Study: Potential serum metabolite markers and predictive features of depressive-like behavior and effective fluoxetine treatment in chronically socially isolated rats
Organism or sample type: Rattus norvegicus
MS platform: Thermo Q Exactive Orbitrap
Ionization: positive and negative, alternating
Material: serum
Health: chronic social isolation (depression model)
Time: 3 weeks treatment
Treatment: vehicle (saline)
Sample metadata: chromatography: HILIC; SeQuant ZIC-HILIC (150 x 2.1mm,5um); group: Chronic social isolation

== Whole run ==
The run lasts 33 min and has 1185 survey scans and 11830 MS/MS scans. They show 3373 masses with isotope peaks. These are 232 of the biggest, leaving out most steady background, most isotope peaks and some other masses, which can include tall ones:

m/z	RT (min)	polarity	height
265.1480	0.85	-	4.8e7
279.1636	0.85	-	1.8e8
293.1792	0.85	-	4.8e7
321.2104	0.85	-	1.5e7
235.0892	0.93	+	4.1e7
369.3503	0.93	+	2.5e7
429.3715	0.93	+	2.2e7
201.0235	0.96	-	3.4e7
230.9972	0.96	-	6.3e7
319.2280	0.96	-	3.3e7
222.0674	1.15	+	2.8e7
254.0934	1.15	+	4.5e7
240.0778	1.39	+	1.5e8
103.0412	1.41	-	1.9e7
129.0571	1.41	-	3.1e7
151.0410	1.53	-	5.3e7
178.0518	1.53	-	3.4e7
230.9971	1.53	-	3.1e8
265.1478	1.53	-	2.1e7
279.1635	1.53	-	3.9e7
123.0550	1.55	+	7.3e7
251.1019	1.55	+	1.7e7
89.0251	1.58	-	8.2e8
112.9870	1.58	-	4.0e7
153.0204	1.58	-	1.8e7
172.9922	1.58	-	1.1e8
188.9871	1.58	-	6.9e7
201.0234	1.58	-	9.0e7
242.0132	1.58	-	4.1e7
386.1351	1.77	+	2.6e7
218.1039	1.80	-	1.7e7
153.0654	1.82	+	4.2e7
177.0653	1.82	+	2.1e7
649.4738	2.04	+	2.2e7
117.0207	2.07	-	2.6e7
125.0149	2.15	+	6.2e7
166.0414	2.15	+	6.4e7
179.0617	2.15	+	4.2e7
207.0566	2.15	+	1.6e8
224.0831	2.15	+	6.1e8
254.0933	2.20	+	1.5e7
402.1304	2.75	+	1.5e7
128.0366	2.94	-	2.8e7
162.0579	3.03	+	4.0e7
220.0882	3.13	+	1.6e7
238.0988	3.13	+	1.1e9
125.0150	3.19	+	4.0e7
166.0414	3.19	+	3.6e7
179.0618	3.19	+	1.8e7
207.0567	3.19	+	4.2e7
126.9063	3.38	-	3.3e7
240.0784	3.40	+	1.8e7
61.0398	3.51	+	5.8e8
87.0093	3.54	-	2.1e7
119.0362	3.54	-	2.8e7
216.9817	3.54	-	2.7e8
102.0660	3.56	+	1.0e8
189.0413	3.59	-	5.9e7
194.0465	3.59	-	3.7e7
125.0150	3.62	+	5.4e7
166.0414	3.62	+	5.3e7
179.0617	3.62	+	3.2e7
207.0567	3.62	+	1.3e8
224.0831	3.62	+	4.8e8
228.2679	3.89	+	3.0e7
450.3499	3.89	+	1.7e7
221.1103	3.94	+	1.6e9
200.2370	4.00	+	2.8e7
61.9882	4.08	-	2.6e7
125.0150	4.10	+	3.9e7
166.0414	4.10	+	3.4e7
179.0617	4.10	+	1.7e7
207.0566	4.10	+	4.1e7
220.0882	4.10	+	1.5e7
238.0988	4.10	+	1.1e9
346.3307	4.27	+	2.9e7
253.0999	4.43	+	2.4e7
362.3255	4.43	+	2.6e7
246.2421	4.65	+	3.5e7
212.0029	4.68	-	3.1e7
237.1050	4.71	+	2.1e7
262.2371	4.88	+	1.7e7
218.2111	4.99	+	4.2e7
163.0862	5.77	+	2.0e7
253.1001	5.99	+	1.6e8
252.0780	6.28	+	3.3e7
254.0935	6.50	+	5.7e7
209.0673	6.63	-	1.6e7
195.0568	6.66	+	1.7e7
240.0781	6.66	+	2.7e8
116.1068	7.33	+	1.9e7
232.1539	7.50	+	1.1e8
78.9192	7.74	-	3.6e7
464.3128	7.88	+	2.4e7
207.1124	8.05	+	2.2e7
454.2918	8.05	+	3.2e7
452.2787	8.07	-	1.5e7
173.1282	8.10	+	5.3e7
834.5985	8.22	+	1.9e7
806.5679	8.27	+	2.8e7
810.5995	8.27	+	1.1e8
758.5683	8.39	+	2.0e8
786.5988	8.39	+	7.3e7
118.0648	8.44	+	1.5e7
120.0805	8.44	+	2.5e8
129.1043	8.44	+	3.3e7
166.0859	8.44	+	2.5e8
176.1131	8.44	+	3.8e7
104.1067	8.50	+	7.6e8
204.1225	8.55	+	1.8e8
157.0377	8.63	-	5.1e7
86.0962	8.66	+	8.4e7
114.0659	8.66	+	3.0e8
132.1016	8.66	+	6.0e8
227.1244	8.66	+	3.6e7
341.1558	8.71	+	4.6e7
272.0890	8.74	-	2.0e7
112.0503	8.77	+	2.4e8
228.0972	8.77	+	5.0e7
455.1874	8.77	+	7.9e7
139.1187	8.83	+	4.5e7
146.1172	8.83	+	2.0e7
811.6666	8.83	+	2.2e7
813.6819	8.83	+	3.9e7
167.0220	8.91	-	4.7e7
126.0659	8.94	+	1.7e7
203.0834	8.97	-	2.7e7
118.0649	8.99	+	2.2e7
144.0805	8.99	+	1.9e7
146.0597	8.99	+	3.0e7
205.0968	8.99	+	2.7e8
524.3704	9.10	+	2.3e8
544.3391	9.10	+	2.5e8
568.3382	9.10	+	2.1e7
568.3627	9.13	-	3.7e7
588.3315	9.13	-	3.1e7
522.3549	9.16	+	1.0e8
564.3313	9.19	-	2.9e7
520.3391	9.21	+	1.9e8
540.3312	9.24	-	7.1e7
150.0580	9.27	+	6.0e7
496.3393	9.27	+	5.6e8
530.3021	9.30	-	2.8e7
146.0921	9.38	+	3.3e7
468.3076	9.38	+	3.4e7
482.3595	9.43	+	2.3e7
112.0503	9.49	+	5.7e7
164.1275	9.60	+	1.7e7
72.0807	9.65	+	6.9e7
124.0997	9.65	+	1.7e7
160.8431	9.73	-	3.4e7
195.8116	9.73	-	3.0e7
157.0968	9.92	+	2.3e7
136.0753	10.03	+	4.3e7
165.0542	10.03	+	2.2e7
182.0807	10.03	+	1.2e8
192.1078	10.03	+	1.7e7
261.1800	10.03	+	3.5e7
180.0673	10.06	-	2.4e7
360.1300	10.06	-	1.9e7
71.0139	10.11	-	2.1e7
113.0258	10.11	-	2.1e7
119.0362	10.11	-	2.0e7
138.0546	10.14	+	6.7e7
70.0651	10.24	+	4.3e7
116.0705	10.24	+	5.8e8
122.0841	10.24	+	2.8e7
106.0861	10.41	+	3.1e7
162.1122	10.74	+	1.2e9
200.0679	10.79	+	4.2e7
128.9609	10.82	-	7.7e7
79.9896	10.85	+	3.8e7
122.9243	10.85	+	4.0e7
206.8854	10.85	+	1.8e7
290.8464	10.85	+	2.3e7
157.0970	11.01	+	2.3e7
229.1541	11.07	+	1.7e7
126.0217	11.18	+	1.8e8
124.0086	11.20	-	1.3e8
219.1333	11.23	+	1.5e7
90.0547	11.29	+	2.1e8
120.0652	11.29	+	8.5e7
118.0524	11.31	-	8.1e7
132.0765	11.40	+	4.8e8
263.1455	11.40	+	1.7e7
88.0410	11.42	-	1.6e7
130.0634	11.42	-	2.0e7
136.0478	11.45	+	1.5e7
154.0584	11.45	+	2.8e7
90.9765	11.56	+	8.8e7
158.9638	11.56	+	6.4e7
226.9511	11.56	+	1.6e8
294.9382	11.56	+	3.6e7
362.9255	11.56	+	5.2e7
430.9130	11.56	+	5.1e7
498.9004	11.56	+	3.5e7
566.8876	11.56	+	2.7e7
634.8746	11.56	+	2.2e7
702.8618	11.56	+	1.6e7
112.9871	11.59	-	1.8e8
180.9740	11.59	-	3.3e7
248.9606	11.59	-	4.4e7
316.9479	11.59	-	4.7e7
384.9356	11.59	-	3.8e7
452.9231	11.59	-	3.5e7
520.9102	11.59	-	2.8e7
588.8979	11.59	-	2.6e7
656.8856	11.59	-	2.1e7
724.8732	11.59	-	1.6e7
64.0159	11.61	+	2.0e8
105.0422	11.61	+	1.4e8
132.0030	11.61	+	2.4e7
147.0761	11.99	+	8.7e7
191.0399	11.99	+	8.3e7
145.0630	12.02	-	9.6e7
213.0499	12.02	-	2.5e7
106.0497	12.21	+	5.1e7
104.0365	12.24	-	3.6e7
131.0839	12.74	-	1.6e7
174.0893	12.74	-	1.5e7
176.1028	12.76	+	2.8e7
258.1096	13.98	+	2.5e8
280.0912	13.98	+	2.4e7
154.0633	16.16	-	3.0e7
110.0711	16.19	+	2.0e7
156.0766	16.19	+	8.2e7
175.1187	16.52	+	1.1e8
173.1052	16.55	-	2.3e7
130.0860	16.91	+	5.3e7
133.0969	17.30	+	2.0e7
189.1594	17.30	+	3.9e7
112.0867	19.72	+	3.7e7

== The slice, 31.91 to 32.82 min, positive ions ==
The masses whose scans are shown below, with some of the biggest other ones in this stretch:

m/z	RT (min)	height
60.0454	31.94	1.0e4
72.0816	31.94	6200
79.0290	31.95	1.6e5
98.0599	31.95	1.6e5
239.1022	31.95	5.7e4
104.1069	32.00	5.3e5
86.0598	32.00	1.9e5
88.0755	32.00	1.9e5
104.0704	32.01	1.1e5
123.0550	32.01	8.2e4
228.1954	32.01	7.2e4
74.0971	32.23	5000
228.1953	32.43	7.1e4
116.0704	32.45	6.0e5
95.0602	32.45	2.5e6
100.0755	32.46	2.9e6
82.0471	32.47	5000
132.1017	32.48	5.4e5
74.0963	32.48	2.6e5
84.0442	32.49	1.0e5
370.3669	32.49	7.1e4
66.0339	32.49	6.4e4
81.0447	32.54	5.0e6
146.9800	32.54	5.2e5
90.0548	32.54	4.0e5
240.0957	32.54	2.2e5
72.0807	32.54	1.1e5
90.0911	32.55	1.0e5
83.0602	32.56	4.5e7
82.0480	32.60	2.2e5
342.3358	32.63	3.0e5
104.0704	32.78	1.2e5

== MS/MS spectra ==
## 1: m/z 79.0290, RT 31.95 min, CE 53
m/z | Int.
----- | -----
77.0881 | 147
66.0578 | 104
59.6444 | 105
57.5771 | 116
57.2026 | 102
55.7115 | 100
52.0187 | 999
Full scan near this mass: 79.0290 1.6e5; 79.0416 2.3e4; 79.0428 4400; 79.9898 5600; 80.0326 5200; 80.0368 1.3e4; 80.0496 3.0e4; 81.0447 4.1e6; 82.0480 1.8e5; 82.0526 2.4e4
Tentative composition C4H3N2+. (p = 0.74).
Candidates for C4H2N2 [M+H]+, with the chance of each: fumaronitrile, N#CC=CC#N: 0.14; none of these: 0.86

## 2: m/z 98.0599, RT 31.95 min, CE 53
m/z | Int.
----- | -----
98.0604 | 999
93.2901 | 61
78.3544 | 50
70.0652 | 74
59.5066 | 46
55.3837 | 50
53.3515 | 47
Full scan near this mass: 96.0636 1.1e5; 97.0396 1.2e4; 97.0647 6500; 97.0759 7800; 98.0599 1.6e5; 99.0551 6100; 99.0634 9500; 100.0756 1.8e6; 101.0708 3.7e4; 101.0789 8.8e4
Composition C5H8NO+; not identified further. A better scan would help confirm this.

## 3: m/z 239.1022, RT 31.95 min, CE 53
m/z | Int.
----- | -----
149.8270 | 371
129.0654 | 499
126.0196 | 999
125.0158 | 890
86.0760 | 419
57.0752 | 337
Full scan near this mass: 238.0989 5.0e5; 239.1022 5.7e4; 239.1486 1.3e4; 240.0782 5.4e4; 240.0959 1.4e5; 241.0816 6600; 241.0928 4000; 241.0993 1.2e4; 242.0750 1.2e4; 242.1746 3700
Composition C13H17ClNO+; not identified further. The selected precursor is its M+1 isotope peak.

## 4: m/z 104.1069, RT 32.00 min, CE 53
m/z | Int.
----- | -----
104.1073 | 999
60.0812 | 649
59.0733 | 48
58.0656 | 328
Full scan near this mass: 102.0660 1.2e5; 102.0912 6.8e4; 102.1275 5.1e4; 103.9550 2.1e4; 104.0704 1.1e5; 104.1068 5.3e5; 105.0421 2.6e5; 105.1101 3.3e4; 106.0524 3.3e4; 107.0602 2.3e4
Fragments: 60.0812 C3H10N+, 58.0656 C3H8N+. [M]+ of C5H14NO; best candidate, uncertain: Choline, C[N+](C)(C)CCO. (p = 0.67). Likely class: Organonitrogen compounds.
Candidates for C5H14NO [M]+, with the chance of each: Choline, C[N+](C)(C)CCO: 0.67; none of these: 0.33

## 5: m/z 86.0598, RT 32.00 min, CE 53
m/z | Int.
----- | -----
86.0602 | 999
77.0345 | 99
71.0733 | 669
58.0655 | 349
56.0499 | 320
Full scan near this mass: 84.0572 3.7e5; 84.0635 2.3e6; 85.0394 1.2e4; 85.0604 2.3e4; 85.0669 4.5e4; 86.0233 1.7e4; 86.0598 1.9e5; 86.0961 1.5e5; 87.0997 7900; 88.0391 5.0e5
Assigned product ions: 58.0655 C3H8N+, 56.0499 C3H6N+. C4H8NO+; most likely C4H7NO as [M+H]+. No structure assigned.

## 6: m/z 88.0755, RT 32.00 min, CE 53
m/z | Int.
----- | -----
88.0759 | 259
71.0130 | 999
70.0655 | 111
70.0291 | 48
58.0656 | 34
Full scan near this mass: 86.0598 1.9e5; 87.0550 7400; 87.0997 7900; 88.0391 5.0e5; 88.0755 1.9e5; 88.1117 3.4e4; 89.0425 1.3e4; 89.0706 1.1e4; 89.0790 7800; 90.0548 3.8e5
C4H10NO+; most likely C4H9NO as [M+H]+. No structure assigned. Some main peaks are unassigned, so the spectrum may be mixed. The spectrum may be mixed.

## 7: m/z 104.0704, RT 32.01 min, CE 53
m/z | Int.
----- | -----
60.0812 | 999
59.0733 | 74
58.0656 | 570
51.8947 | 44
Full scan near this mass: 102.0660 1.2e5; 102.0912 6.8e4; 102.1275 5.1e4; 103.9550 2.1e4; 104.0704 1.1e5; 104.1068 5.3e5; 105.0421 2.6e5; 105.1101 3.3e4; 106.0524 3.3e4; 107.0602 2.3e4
Fragments: 60.0812 C3H10N+, 58.0656 C3H8N+. C4H10NO2+; most likely C4H9NO2 as [M+H]+. No structure assigned. (p = 0.74) The spectrum may be mixed.

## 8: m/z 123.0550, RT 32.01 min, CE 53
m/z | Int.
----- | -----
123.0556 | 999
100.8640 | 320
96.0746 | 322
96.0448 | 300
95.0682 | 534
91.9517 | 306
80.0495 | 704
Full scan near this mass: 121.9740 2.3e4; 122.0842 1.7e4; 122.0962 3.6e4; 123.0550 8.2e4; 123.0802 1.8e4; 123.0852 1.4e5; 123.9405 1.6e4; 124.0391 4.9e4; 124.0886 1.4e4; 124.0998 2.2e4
Assigned product ions: 96.0448 C5H6NO+, 80.0495 C5H6N+. C6H7N2O+; most likely C6H6N2O as [M+H]+. No structure assigned. The spectrum may be mixed.

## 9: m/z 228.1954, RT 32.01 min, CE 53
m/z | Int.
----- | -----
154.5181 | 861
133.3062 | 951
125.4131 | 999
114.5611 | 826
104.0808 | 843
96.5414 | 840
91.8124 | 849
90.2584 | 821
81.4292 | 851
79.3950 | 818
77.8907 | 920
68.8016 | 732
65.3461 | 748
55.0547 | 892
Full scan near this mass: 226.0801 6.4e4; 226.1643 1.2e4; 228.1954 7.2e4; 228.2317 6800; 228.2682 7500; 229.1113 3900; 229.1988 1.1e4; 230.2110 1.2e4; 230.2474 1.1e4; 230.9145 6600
Composition C13H26NO2+; not identified further. Some main peaks are unassigned, so the spectrum may be mixed.

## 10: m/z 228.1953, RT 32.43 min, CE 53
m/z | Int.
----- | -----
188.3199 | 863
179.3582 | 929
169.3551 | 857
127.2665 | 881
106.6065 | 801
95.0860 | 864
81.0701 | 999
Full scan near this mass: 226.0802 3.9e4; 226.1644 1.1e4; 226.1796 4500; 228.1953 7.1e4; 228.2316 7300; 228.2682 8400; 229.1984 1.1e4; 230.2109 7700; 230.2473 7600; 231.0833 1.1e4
Assigned ions: 95.0860 C7H11+, 81.0701 C6H9+. Composition C13H26NO2+; not identified further. Some main peaks are unassigned, so the spectrum may be mixed.

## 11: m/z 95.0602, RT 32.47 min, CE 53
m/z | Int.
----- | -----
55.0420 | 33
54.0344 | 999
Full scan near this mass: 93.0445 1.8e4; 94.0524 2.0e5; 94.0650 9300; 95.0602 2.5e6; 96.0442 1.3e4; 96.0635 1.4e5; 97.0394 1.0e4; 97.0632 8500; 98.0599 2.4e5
Composition C5H7N2+; not identified further. (p = 1.00)

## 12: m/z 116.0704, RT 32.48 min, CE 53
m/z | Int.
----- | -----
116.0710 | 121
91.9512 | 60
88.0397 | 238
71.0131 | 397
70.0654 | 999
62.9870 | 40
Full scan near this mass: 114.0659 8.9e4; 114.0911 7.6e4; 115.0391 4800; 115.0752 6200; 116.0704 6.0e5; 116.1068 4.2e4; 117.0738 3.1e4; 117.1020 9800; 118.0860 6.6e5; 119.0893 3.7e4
[M+H]+ of C5H9NO2; best candidate, uncertain: Proline, O=C(O)C1CCCN1. (p = 0.59).
Candidates for C5H9NO2 [M+H]+, with the chance of each: Proline, O=C(O)C1CCCN1: 0.59; none of these: 0.41

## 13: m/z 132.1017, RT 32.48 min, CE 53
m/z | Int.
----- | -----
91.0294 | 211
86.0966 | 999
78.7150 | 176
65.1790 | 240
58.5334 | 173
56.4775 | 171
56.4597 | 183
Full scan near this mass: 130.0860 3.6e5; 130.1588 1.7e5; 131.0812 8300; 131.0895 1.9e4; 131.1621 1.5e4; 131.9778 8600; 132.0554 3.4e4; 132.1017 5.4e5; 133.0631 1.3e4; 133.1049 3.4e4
Composition C6H14NO2+; not identified further. A better scan would help confirm this. Some main peaks are unassigned, so the spectrum may be mixed.

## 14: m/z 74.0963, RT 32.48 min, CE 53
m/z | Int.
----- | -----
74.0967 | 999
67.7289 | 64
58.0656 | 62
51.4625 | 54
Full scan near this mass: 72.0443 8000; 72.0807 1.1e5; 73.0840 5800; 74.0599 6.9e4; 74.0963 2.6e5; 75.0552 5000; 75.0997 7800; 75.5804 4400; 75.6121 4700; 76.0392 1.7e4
Composition C4H12N+; not identified further. A better scan would help confirm this.

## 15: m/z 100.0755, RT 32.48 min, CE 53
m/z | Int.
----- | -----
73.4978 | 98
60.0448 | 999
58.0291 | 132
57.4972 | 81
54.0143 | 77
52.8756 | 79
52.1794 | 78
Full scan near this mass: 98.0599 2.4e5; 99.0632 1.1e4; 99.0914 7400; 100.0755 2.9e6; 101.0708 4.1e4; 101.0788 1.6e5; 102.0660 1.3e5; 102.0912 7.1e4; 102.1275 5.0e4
Fragment formulas: 60.0448 C2H6NO+, 58.0291 C2H4NO+. Composition C5H10NO+; not identified further. (p = 0.99).
Candidates for C5H9NO [M+H]+, with the chance of each: alpha-Valerolactam, CCCC1NC1=O: 0.06; prop-1-en-2-yl ethanimidate, C=C(C)OC(C)=N: 0.04; N-prop-1-en-2-yloxyethanimine, C=C(C)ON=CC: 0.04; none of these: 0.86

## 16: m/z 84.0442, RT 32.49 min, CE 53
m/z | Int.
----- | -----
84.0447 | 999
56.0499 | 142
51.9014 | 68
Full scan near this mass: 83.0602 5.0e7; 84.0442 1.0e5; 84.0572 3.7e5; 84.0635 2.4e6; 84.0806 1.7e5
C4H6NO+; most likely C4H5NO as [M+H]+. No structure assigned. A better scan would help confirm this. (p = 0.80) The spectrum may be mixed.

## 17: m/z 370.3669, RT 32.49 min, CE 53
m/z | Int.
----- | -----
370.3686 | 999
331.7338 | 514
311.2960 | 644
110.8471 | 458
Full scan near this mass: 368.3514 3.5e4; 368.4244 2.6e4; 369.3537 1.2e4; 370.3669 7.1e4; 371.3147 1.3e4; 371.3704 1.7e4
Composition C23H48NO2+; not identified further.

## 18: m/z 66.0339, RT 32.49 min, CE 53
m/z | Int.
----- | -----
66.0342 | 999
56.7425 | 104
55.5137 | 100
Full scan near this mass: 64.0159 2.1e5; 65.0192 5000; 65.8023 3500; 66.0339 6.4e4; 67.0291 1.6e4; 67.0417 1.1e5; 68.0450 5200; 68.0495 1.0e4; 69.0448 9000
Tentative composition C4H4N+. Another ion of the same compound would help confirm this.

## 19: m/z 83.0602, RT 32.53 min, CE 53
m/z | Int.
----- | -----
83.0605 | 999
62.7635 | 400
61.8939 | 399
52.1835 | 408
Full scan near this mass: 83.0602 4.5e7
Composition C4H7N2+; not identified further. A better scan would help confirm this. Some main peaks are unassigned, so the spectrum may be mixed.

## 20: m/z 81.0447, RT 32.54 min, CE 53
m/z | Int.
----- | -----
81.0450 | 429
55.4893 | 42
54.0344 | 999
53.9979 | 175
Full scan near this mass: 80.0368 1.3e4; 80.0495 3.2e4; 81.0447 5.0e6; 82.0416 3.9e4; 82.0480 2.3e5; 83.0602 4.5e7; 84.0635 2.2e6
C4H5N2+; most likely C4H4N2 as [M+H]+. No structure assigned. (p = 0.88).
Candidates for C4H4N2 [M+H]+, with the chance of each: Pyrimidine, c1cncnc1: 0.29; Pyridazine, c1ccnnc1: 0.07; Pyrazine, c1cnccn1: 0.07; none of these: 0.57

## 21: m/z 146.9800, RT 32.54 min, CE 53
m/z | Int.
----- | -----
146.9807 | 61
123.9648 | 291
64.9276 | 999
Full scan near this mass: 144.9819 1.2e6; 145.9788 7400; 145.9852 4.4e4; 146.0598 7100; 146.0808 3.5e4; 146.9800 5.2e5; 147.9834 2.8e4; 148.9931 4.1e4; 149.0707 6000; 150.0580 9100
Reads as inorganic or metal-containing ion. (p = 0.80)

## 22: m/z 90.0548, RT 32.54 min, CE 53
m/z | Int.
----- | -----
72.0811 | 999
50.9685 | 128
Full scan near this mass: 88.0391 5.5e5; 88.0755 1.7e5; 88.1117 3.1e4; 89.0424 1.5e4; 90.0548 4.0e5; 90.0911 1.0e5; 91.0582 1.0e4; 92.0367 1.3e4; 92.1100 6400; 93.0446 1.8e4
Composition C3H8NO2+; not identified further. A better scan would help confirm this. Some main peaks are unassigned, so the spectrum may be mixed.

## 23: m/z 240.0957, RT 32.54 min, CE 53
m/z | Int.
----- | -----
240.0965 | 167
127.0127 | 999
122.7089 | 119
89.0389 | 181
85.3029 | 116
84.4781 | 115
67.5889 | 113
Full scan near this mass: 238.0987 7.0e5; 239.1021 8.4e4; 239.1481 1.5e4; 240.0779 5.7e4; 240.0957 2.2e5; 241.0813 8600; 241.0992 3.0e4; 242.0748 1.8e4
Composition C13H17ClNO+; not identified further. The selected precursor is its M+2 isotope peak.

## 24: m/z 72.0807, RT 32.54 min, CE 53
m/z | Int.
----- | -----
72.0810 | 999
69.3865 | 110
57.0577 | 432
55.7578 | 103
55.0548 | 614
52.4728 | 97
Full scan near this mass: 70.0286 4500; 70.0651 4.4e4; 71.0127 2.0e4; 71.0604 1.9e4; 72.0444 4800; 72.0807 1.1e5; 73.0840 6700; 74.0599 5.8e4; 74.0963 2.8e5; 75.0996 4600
C4H10N+; most likely C4H9N as [M+H]+. No structure assigned. (p = 0.91).
Candidates, with the chance of each: Pyrrolidine, C1CCNC1 as [M+H]+: 0.26; 1-amino-2-methylpropan-2-ol, CC(C)(O)CN as [M+H-H2O]+: 0.05; none of these: 0.69

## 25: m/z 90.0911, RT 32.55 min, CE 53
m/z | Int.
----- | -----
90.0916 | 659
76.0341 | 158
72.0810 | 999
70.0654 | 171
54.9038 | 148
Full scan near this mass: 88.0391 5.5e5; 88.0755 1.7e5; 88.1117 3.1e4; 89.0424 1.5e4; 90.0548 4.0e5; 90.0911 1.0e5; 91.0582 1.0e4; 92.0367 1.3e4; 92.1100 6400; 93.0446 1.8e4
C4H12NO+; most likely C4H11NO as [M+H]+. No structure assigned. (p = 0.90) The spectrum may be mixed.
Candidates for C4H11NO [M+H]+, with the chance of each: Dimethylethanolamine, CN(C)CCO: 0.41; 2-(ethylamino)ethanol, CCNCCO: 0.11; propan-2-yloxymethanamine, CC(C)OCN: 0.05; none of these: 0.43

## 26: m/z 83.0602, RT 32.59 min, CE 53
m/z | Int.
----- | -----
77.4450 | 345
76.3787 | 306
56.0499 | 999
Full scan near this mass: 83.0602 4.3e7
C4H7N2+; most likely C4H6N2 as [M+H]+. No structure assigned. A better scan would help confirm this. (p = 0.82).
Candidates for C4H6N2 [M+H]+, with the chance of each: Fomepizole, Cc1cn[nH]c1: 0.19; 1-Methylimidazole, Cn1ccnc1: 0.04; none of these: 0.77

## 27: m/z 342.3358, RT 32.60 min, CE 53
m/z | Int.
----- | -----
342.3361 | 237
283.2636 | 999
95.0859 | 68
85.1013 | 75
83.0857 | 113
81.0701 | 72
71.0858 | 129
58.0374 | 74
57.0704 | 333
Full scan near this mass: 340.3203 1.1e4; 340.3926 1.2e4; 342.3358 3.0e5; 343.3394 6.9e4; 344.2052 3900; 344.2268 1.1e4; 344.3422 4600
Tentatively hexadecanoylcholine, CCCCCCCCCCCCCCCC(=O)OCC[N+](C)(C)C or a related isomer (C21H44NO2, [M]+). (p = 0.52).
Candidates for C21H44NO2 [M]+, with the chance of each: hexadecanoylcholine, CCCCCCCCCCCCCCCC(=O)OCC[N+](C)(C)C: 0.41; none of these: 0.59

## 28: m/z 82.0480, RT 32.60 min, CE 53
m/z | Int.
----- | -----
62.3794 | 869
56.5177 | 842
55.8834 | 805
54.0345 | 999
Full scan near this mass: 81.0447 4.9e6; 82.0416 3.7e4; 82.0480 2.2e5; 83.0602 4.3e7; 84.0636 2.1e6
Composition C4H5N2+; not identified further. The selected precursor is its M+1 isotope peak.

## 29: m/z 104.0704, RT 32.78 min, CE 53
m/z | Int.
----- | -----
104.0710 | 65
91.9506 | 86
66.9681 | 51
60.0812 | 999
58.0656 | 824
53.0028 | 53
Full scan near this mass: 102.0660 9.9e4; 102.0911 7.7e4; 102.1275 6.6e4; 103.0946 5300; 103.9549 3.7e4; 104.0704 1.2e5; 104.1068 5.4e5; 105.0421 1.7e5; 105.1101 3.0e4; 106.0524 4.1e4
Assigned product ions: 60.0812 C3H10N+, 58.0656 C3H8N+. C4H10NO2+; most likely C4H9NO2 as [M+H]+. No structure assigned. (p = 0.95).
Candidates for C4H9NO2 [M+H]+, with the chance of each: N-Ethylglycine, CCNCC(=O)O: 0.33; Dimethylglycine, CN(C)CC(=O)O: 0.10; 3-amino-1-hydroxybutan-2-one, CC(N)C(=O)CO: 0.05; Methyl L-alaninate, COC(=O)C(C)N: 0.04; none of these: 0.48

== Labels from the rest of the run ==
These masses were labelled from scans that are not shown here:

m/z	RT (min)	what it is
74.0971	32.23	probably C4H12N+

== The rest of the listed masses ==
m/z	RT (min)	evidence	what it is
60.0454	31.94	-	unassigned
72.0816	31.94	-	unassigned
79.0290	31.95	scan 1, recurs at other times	tentatively C4H3N2+ (perhaps background, or a peak's tail)
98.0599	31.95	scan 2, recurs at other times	probably C5H8NO+ (perhaps background, or a peak's tail)
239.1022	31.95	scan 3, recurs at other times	perhaps an isotope peak of C13H17ClNO+ (perhaps background, or a peak's tail)
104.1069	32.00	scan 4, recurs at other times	tentatively Choline, C5H14NO [M]+ (perhaps background, or a peak's tail)
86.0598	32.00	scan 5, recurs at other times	probably C4H7NO [M+H]+ (perhaps background, or a peak's tail)
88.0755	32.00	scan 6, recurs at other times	probably C4H9NO [M+H]+ (the spectrum may be mixed) (perhaps background, or a peak's tail)
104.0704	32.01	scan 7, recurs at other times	probably C4H9NO2 [M+H]+ (the spectrum may be mixed) (perhaps background, or a peak's tail)
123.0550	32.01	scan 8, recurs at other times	probably C6H6N2O [M+H]+ (the spectrum may be mixed) (perhaps background, or a peak's tail)
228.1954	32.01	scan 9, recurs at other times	probably C13H26NO2+ (the spectrum may be mixed) (perhaps background, or a peak's tail)
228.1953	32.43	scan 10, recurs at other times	probably C13H26NO2+ (the spectrum may be mixed) (perhaps background, or a peak's tail)
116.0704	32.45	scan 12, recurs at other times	tentatively Proline, C5H9NO2 [M+H]+ (perhaps background, or a peak's tail)
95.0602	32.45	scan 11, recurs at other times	C5H7N2+ (perhaps background, or a peak's tail)
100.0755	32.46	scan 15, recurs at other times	C5H10NO+ (perhaps background, or a peak's tail)
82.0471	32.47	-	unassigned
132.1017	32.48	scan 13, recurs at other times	probably C6H14NO2+ (the spectrum may be mixed) (perhaps background, or a peak's tail)
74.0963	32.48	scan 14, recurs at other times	probably C4H12N+ (perhaps background, or a peak's tail)
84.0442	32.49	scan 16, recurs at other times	probably C4H5NO [M+H]+ (the spectrum may be mixed) (perhaps background, or a peak's tail)
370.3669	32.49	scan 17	probably C23H48NO2+
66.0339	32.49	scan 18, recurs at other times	tentatively C4H4N+ (perhaps background, or a peak's tail)
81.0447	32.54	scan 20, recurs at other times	probably C4H4N2 [M+H]+ (perhaps background, or a peak's tail)
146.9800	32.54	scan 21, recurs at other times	probably an inorganic or metal-containing ion (perhaps background, or a peak's tail)
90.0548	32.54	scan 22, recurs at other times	probably C3H8NO2+ (the spectrum may be mixed) (perhaps background, or a peak's tail)
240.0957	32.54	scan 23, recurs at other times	perhaps an isotope peak of C13H17ClNO+ (perhaps background, or a peak's tail)
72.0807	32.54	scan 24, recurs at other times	probably C4H9N [M+H]+ (perhaps background, or a peak's tail)
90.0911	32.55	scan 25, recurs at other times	probably C4H11NO [M+H]+ (the spectrum may be mixed) (perhaps background, or a peak's tail)
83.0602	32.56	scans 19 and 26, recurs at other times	probably C4H6N2 [M+H]+ (perhaps background, or a peak's tail)
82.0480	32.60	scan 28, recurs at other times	perhaps an isotope peak of C4H5N2+ (perhaps background, or a peak's tail)
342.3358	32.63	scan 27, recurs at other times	tentatively hexadecanoylcholine or an isomer, C21H44NO2 [M]+ (perhaps background, or a peak's tail)
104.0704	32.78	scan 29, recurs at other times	probably C4H9NO2 [M+H]+ (perhaps background, or a peak's tail)